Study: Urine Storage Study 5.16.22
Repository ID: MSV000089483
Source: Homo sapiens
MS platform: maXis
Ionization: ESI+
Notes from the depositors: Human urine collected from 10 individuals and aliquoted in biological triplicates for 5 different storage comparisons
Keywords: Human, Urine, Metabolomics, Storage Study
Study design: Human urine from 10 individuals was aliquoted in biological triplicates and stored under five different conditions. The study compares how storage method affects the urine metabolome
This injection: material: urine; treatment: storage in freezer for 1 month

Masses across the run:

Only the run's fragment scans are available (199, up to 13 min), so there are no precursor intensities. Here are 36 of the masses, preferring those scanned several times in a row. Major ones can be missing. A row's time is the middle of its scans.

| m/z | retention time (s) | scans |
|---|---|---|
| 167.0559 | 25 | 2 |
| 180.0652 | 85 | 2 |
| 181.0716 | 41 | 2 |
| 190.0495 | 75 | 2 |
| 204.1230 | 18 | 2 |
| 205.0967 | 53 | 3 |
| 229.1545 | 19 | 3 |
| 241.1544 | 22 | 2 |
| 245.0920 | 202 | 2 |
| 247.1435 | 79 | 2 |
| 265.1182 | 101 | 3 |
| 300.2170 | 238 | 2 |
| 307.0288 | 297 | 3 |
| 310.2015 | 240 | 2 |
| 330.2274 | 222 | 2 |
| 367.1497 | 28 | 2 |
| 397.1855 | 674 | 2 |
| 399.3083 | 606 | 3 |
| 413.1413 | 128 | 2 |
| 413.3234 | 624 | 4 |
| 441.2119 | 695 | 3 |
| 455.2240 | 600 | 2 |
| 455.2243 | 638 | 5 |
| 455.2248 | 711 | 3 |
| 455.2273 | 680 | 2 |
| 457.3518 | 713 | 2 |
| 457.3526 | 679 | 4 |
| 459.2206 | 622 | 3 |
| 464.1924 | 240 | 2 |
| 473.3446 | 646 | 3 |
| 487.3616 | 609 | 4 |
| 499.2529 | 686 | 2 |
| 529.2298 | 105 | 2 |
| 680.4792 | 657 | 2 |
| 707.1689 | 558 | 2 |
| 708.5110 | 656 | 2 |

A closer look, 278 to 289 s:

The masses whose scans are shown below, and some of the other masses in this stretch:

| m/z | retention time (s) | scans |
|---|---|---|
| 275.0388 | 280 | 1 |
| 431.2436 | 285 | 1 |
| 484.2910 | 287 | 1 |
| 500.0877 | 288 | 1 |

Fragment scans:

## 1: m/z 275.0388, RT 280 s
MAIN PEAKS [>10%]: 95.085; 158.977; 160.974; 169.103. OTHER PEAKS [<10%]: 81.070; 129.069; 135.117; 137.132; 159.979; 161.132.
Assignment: Tentative composition C16H13Cl2+. Confidence 0.53.
Peak formulas, by exact mass: m/z 81.070 C6H9+ | m/z 129.069 C10H9+ | m/z 158.977 C7H5Cl2+

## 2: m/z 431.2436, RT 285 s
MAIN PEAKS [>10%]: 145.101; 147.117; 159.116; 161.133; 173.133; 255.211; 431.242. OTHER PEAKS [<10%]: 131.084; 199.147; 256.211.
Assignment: Likely Androsterone glucuronide, CC12CCC3C(CCC4CC(OC5OC(C(=O)O)C(O)C(O)C5O)CCC43C)C1CCC2=O or a close isomer (C25H38O8, [M+H-2H2O]+). Confidence 0.80.
Peak formulas, by exact mass: m/z 145.101 C11H13+ | m/z 147.117 C11H15+ | m/z 159.116 C12H15+ | m/z 161.133 C12H17+ | m/z 173.133 C13H17+ | m/z 199.147 C15H19+ | m/z 255.211 C19H27+ | m/z 431.242 C25H35O6+ (precursor)

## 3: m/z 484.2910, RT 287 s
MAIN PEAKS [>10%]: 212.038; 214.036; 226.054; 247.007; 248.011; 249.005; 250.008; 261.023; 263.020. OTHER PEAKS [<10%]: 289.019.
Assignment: The ion is C25H42NO8+. A better scan would help confirm this.

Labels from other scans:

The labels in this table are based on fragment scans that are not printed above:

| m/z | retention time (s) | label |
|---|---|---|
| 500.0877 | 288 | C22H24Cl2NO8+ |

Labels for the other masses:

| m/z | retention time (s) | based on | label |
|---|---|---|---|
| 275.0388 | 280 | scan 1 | tentatively C16H13Cl2+ |
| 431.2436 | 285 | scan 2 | likely Androsterone glucuronide or an isomer, C25H38O8 [M+H-2H2O]+ |
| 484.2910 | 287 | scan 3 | probably C25H42NO8+ |